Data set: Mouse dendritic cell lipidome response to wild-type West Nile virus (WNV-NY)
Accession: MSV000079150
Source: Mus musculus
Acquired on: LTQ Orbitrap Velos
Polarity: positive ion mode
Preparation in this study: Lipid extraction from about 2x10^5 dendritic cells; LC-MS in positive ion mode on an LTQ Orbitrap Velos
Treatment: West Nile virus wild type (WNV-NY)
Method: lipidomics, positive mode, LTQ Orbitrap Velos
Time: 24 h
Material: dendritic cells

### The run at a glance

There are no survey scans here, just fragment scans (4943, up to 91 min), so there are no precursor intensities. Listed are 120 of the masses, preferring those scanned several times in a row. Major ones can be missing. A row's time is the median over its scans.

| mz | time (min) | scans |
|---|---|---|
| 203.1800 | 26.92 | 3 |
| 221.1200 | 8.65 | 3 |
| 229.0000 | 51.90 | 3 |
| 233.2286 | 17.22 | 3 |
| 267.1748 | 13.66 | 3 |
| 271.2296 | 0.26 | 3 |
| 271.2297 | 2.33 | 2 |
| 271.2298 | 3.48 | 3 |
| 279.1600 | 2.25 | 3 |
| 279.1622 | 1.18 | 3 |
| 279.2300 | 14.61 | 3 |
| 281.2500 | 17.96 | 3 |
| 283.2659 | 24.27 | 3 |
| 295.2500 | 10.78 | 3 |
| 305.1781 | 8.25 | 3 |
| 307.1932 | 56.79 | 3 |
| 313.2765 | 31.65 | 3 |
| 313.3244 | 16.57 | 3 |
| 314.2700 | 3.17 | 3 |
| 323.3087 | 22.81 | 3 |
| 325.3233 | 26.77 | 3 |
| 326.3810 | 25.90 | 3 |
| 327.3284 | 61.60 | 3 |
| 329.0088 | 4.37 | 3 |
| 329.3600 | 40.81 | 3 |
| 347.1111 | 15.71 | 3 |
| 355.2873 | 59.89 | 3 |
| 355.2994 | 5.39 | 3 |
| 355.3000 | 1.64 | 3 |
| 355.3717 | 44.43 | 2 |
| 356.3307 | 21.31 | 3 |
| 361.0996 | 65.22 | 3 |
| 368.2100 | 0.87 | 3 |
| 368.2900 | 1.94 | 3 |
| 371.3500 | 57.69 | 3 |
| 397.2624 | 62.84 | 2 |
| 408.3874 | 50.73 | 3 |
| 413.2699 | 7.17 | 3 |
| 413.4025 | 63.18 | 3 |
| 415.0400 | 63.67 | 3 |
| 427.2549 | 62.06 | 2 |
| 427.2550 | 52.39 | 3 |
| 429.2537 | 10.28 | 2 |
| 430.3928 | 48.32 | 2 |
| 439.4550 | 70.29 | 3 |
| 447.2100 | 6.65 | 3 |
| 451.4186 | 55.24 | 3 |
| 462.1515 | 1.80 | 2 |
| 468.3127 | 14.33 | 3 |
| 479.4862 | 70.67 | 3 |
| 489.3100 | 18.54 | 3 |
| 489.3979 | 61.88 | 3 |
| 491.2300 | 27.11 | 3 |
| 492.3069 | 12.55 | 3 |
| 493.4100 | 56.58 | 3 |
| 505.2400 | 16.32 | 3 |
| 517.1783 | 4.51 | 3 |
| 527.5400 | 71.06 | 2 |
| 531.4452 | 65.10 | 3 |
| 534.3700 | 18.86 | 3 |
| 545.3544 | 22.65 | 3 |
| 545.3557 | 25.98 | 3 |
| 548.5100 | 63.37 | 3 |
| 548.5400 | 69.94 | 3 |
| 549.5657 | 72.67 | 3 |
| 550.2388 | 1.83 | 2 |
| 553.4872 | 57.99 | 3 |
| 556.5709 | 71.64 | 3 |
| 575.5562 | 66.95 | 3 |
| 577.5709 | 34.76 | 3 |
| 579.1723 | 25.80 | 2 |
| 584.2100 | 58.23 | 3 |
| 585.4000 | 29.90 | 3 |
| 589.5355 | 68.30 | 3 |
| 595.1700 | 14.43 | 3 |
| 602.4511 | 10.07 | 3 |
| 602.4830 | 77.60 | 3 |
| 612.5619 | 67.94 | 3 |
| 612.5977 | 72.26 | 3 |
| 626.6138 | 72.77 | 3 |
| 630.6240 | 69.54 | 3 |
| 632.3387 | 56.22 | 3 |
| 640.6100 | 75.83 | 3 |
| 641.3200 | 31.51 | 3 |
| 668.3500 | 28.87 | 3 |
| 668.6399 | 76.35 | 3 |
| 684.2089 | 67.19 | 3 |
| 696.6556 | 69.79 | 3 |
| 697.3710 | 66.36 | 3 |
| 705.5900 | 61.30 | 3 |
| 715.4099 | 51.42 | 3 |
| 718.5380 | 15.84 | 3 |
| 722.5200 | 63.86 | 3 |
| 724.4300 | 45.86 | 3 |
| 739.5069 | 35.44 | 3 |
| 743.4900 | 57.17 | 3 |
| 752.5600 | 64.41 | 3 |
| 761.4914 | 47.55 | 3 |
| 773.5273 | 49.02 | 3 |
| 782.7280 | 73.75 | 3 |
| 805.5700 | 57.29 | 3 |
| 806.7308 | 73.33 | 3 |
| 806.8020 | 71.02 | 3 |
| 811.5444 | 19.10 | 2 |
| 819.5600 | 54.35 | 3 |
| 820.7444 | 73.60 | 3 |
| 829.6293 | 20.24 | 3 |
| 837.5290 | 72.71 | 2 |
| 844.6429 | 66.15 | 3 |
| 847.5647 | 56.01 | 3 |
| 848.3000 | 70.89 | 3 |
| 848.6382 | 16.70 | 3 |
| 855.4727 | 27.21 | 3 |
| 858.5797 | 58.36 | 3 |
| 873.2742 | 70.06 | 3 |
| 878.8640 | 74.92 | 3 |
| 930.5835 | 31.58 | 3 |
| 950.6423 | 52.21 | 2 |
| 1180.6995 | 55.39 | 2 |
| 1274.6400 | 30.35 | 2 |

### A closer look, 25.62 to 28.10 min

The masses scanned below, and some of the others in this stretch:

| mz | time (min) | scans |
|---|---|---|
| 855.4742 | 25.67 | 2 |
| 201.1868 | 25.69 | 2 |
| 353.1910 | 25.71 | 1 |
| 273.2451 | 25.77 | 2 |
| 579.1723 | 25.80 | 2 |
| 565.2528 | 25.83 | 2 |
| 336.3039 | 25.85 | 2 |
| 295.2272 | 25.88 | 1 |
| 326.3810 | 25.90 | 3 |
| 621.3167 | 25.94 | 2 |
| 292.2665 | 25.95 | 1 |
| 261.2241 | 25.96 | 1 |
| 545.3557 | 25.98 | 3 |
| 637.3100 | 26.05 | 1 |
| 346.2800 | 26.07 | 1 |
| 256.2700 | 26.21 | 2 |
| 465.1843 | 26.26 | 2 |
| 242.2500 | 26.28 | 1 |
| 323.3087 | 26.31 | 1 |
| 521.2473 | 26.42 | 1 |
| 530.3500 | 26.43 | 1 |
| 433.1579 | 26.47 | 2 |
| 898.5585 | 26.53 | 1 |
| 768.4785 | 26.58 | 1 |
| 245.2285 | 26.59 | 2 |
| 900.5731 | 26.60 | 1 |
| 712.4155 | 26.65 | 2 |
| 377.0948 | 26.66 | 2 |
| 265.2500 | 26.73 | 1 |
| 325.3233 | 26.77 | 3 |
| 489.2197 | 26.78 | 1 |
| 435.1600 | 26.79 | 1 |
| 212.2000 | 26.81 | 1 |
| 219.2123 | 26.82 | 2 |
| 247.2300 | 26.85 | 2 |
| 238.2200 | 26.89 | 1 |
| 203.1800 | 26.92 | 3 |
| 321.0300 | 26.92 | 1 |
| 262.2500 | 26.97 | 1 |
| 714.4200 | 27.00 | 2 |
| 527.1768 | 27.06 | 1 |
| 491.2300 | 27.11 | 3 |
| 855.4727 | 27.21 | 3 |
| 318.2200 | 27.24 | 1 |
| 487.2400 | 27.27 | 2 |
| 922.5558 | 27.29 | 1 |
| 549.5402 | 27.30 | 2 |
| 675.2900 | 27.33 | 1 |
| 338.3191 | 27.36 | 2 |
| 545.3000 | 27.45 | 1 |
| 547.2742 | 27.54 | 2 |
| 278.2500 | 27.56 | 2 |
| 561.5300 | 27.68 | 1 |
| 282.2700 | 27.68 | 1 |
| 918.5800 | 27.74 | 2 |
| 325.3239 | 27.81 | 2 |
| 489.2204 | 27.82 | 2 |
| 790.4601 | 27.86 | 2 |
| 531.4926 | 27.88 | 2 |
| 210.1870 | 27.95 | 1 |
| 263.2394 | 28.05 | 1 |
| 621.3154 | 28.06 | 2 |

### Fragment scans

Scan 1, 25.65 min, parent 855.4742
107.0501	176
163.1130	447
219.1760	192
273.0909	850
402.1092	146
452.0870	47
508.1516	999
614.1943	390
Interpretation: Fragments with one fitting formula: 163.1130 C11H15O+, 107.0501 C7H7O+.

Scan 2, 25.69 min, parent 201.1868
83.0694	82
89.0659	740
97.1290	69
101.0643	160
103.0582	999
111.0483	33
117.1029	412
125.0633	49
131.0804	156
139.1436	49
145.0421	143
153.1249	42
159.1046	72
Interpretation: Ion formula C12H25O2+; adduct and structure open. This scan alone may not settle the call. Some main peaks are unassigned, so the spectrum may be mixed.

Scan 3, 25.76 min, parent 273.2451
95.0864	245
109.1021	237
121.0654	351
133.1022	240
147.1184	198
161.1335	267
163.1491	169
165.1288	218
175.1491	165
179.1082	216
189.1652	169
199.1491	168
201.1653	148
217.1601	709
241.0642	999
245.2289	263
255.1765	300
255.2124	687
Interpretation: No confident match or formula.

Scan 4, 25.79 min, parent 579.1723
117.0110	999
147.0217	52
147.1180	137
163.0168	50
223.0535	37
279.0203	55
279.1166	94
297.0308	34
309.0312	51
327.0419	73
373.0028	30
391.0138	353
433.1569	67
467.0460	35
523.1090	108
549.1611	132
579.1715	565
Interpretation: Losses from the precursor: CH2O to 549.1611, C4H8 to 523.1090. Fragments with one fitting formula: 147.1180 C11H15+.

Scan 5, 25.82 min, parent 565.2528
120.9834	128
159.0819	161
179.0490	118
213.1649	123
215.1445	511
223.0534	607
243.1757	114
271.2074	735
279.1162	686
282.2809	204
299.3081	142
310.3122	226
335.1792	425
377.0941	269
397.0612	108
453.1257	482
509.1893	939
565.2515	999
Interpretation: Tentative composition C29H43O7P2+. Confidence 0.58.
Peak assignments:
  159.0819 C11H11O+
  179.0490 C6H12O4P+
  213.1649 C16H21+
  215.1445 C15H19O+
  223.0534 C11H12O3P+
  243.1757 C17H23O+
  271.2074 C19H27O+
  279.1162 C15H20O3P+
  335.1792 C19H28O3P+
  377.0941 C15H23O7P2+ (loss of C14H20)
  453.1257 C21H27O7P2+ (loss of C8H16)
  509.1893 C25H35O7P2+ (loss of C4H8)
  565.2515 precursor

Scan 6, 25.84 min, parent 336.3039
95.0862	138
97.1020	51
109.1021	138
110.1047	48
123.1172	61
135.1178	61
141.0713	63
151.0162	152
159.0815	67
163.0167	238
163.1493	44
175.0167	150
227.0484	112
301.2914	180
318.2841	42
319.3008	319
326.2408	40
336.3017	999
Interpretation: Fragments with one fitting formula: 163.1493 C12H19+, 135.1178 C10H15+, 123.1172 C9H15+, 109.1021 C8H13+, 97.1020 C7H13+, 95.0862 C7H11+.

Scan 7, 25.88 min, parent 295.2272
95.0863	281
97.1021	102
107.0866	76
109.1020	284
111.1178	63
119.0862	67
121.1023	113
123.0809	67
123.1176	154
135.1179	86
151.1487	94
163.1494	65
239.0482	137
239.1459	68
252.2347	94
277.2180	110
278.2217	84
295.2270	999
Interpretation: Fragments with one fitting formula: 163.1494 C12H19+, 135.1179 C10H15+, 123.1176 C9H15+, 121.1023 C9H13+, 119.0862 C9H11+, 111.1178 C8H15+, 109.1020 C8H13+, 107.0866 C8H11+, 97.1021 C7H13+, 95.0863 C7H11+.

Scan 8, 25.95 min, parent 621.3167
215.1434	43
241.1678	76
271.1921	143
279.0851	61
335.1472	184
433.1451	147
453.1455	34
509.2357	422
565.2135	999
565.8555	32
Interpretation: Ion formula C33H51O7P2+; adduct and structure open. This scan alone may not settle the call.

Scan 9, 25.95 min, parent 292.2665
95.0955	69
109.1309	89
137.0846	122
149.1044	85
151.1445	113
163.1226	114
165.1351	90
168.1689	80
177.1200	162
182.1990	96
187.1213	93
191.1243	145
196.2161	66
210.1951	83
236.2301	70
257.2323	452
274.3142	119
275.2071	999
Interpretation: Tentative composition C19H34NO+. This scan alone may not settle the call. Some main peaks are unassigned, so the spectrum may be mixed.

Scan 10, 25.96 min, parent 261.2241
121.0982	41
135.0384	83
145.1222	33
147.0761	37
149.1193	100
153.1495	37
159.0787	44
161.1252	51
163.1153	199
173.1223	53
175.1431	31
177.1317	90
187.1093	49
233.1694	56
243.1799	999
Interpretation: Tentative composition C18H29O+. This ion alone may not settle the call. Some main peaks are unassigned, so the spectrum may be mixed.

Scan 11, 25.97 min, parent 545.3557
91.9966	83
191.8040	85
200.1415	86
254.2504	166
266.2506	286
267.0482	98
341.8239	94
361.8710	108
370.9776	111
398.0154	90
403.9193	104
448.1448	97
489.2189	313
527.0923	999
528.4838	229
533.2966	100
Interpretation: Tentative composition C31H50N2O4P+. This ion alone may not settle the call.

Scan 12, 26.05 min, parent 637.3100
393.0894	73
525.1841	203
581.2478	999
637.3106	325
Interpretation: Losses from the precursor: C4H8 to 581.2478. Tentative formulas, best first: C33H49O10S+, score 0.56. Top candidate: [M+H]+ of C33H48O10S. Assuming C33H49O10S+: assigned product ions: 581.2478 C29H41O10S+, 525.1841 C25H33O10S+, 393.0894 C15H21O10S+.

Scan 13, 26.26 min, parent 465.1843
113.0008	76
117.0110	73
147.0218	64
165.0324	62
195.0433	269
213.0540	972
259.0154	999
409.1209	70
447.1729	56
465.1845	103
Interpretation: Tentative formulas, best first: C20H35O8P2+, score 0.83. Top candidate: [M+H]+ of C20H34O8P2. Assuming C20H35O8P2+: assigned ions: 447.1729 C20H33O7P2+, 409.1209 C16H27O8P2+, 259.0154 C6H13O7P2+, 195.0433 C6H12O5P+, 165.0324 C5H10O4P+, 147.0218 C5H8O3P+, 113.0008 CH6O4P+.

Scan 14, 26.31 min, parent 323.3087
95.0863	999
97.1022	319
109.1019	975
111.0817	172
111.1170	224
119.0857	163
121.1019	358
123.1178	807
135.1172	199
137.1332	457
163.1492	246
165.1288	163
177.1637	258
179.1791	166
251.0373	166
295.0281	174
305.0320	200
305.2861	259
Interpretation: Tentative composition C20H39N2O+. Confidence 0.69.
Peak assignments:
  95.0863 C7H11+
  97.1022 C7H13+
  109.1019 C8H13+
  111.0817 C7H11O+
  111.1170 C8H15+
  119.0857 C9H11+
  121.1019 C9H13+
  123.1178 C9H15+
  135.1172 C10H15+ (loss of C10H24N2O)
  137.1332 C10H17+ (loss of C10H22N2O)
  163.1492 C12H19+ (loss of C8H20N2O)
  165.1288 C11H17O+ (loss of C9H22N2)

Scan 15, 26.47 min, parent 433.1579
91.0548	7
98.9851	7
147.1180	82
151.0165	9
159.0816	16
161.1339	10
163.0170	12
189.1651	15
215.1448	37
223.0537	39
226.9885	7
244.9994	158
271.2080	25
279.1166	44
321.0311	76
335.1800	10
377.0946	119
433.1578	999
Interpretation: Losses from the precursor: C4H8 to 377.0946. Fragments with one fitting formula: 161.1339 C12H17+, 147.1180 C11H15+. Tentative formulas, best first: C24H27NaO4P+, score 0.28.

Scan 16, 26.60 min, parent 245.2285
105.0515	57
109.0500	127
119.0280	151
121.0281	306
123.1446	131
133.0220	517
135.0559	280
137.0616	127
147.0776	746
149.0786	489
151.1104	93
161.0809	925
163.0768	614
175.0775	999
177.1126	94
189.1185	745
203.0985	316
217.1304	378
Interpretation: Unknown.

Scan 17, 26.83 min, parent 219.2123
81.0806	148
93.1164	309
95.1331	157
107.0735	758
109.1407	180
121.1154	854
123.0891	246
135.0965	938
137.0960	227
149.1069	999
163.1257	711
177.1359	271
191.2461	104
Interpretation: Ion formula C16H27+; adduct and structure open. This scan alone may not settle the call. Some main peaks are unassigned, so the spectrum may be mixed.

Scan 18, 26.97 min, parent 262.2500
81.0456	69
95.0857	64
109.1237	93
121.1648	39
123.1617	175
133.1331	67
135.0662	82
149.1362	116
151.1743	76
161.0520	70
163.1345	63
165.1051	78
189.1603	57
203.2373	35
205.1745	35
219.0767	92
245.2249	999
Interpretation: Not annotated.

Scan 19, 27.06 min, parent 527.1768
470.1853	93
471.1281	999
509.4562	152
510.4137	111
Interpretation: Tentative formulas, best first: C19H31N2O15+, score 0.09.

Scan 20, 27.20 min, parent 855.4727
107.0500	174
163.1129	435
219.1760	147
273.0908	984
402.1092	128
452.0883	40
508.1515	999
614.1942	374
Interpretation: Fragments with one fitting formula: 163.1129 C11H15O+, 107.0500 C7H7O+.

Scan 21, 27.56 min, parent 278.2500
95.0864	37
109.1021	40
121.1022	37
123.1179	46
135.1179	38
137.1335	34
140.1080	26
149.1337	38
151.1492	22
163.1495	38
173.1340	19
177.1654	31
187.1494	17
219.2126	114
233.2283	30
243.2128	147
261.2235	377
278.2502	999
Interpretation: Ion formula C18H32NO+; adduct and structure open. Confidence 0.98.
Peak assignments:
  95.0864 C7H11+ (loss of C11H21NO)
  109.1021 C8H13+ (loss of C10H19NO)
  121.1022 C9H13+ (loss of C9H19NO)
  123.1179 C9H15+ (loss of C9H17NO)
  135.1179 C10H15+ (loss of C8H17NO)
  137.1335 C10H17+ (loss of C8H15NO)
  140.1080 C8H14NO+ (loss of C10H18)
  149.1337 C11H17+ (loss of C7H15NO)
  151.1492 C11H19+ (loss of C7H13NO)
  163.1495 C12H19+ (loss of C6H13NO)
  177.1654 C13H21+ (loss of C5H11NO)
  219.2126 C16H27+ (loss of C2H5NO)
  233.2283 C17H29+ (loss of CH3NO)
  243.2128 C18H27+ (loss of H2O + NH3)
  261.2235 C18H29O+ (loss of NH3)
  278.2502 precursor

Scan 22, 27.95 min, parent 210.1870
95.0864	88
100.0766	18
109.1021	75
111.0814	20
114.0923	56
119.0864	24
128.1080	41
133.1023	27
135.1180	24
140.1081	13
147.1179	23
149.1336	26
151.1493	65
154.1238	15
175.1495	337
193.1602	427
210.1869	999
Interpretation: A weak lead: FA 13:2 amide, C13H23NO, [M+H]+. Confidence 0.68.
Peak assignments:
  95.0864 C7H11+ (loss of C6H13NO)
  100.0766 C5H10NO+ (loss of C8H14)
  109.1021 C8H13+ (loss of C5H11NO)
  111.0814 C7H11O+ (loss of C6H13N)
  114.0923 C6H12NO+ (loss of C7H12)
  128.1080 C7H14NO+ (loss of C6H10)
  133.1023 C10H13+
  135.1180 C10H15+ (loss of C3H9NO)
  147.1179 C11H15+
  149.1336 C11H17+ (loss of C2H7NO)
  151.1493 C11H19+ (loss of C2H5NO)
  175.1495 C13H19+ (loss of H2O + NH3)
  193.1602 C13H21O+ (loss of NH3)
  210.1869 precursor

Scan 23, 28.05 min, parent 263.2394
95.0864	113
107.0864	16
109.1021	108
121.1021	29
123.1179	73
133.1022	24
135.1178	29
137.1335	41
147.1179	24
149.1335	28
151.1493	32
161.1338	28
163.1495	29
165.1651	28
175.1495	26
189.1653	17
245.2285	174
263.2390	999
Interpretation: Ion formula C18H31O+; adduct and structure open. Confidence 1.00.
Peak assignments:
  95.0864 C7H11+ (loss of C11H20O)
  107.0864 C8H11+ (loss of C10H20O)
  109.1021 C8H13+ (loss of C10H18O)
  121.1021 C9H13+ (loss of C9H18O)
  123.1179 C9H15+ (loss of C9H16O)
  133.1022 C10H13+ (loss of C8H18O)
  135.1178 C10H15+ (loss of C8H16O)
  137.1335 C10H17+ (loss of C8H14O)
  147.1179 C11H15+ (loss of C7H16O)
  149.1335 C11H17+ (loss of C7H14O)
  151.1493 C11H19+ (loss of C7H12O)
  161.1338 C12H17+ (loss of C6H14O)
  163.1495 C12H19+ (loss of C6H12O)
  165.1651 C12H21+ (loss of C6H10O)
  175.1495 C13H19+ (loss of C5H12O)
  189.1653 C14H21+ (loss of C4H10O)
  245.2285 C18H29+ (loss of H2O)
  263.2390 precursor

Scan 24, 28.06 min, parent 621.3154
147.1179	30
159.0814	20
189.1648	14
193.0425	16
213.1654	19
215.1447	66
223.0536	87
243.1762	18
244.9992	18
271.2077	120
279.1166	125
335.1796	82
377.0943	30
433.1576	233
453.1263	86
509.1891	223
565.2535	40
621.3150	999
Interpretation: C33H51O7P2+; most likely C33H50O7P2 as [M+H]+. No structure assigned. Confidence 0.96.
Peak assignments:
  147.1179 C11H15+
  159.0814 C11H11O+
  189.1648 C14H21+
  213.1654 C16H21+
  215.1447 C15H19O+
  223.0536 C11H12O3P+
  243.1762 C17H23O+
  244.9992 C5H11O7P2+
  271.2077 C19H27O+
  279.1166 C15H20O3P+
  335.1796 C19H28O3P+
  377.0943 C15H23O7P2+
  433.1576 C19H31O7P2+ (loss of C14H20)
  453.1263 C21H27O7P2+ (loss of C12H24)
  509.1891 C25H35O7P2+ (loss of C8H16)
  565.2535 C29H43O7P2+ (loss of C4H8)
  621.3150 precursor

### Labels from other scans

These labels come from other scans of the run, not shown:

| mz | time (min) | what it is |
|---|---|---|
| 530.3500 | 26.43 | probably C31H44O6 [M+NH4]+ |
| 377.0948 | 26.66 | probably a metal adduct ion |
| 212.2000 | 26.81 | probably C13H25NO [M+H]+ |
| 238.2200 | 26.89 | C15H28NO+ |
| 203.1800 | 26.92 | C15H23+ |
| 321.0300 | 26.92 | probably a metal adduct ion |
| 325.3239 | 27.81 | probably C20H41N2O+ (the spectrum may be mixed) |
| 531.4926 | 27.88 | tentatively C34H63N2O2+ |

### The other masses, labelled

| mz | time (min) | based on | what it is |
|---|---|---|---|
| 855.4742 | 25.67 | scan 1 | unlabelled |
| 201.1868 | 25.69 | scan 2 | probably C12H25O2+ (the spectrum may be mixed) |
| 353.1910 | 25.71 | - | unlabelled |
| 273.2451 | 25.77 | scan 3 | unlabelled |
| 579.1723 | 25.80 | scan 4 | unlabelled |
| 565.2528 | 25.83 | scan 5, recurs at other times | tentatively C29H43O7P2+ (perhaps background, or a peak's tail) |
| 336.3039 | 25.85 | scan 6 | unlabelled |
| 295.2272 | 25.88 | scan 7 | unlabelled |
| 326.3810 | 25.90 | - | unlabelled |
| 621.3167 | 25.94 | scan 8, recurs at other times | probably C33H51O7P2+ (perhaps background, or a peak's tail) |
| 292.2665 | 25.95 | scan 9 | tentatively C19H34NO+ (the spectrum may be mixed) |
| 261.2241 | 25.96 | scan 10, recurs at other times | tentatively C18H29O+ (the spectrum may be mixed) (perhaps background, or a peak's tail) |
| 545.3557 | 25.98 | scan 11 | tentatively C31H50N2O4P+ |
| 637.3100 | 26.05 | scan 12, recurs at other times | unlabelled (perhaps background, or a peak's tail) |
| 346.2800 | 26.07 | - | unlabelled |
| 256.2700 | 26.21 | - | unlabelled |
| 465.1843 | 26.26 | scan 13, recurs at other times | unlabelled (perhaps background, or a peak's tail) |
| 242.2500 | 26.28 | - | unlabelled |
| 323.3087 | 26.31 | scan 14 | tentatively C20H39N2O+ |
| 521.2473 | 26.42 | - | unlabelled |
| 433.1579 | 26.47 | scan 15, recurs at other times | unlabelled (perhaps background, or a peak's tail) |
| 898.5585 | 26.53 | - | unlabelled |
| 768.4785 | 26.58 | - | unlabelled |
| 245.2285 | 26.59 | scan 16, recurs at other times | unlabelled (perhaps background, or a peak's tail) |
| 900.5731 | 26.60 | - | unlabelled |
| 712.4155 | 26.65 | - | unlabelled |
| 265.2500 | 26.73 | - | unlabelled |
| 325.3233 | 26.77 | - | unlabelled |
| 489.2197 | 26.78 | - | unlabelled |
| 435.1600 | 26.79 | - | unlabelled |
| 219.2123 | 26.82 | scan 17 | probably C16H27+ (the spectrum may be mixed) |
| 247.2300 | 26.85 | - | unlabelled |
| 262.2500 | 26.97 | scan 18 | unlabelled |
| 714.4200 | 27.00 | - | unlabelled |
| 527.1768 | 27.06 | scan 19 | unlabelled |
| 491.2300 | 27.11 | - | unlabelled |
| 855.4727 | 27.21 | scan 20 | unlabelled |
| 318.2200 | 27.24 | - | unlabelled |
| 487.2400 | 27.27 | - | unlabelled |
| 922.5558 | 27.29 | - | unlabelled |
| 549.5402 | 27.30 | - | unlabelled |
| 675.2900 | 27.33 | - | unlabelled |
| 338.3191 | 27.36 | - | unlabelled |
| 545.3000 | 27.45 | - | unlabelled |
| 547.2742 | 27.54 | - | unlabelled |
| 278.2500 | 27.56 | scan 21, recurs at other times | C18H32NO+ (perhaps background, or a peak's tail) |
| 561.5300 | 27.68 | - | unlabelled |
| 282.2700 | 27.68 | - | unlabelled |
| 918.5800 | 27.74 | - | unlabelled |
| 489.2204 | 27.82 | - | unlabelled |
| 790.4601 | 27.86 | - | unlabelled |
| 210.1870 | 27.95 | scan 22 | tentatively FA 13:2 amide, C13H23NO [M+H]+ |
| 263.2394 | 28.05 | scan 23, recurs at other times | C18H31O+ (perhaps background, or a peak's tail) |
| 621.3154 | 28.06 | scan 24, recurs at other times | probably C33H50O7P2 [M+H]+ (perhaps background, or a peak's tail) |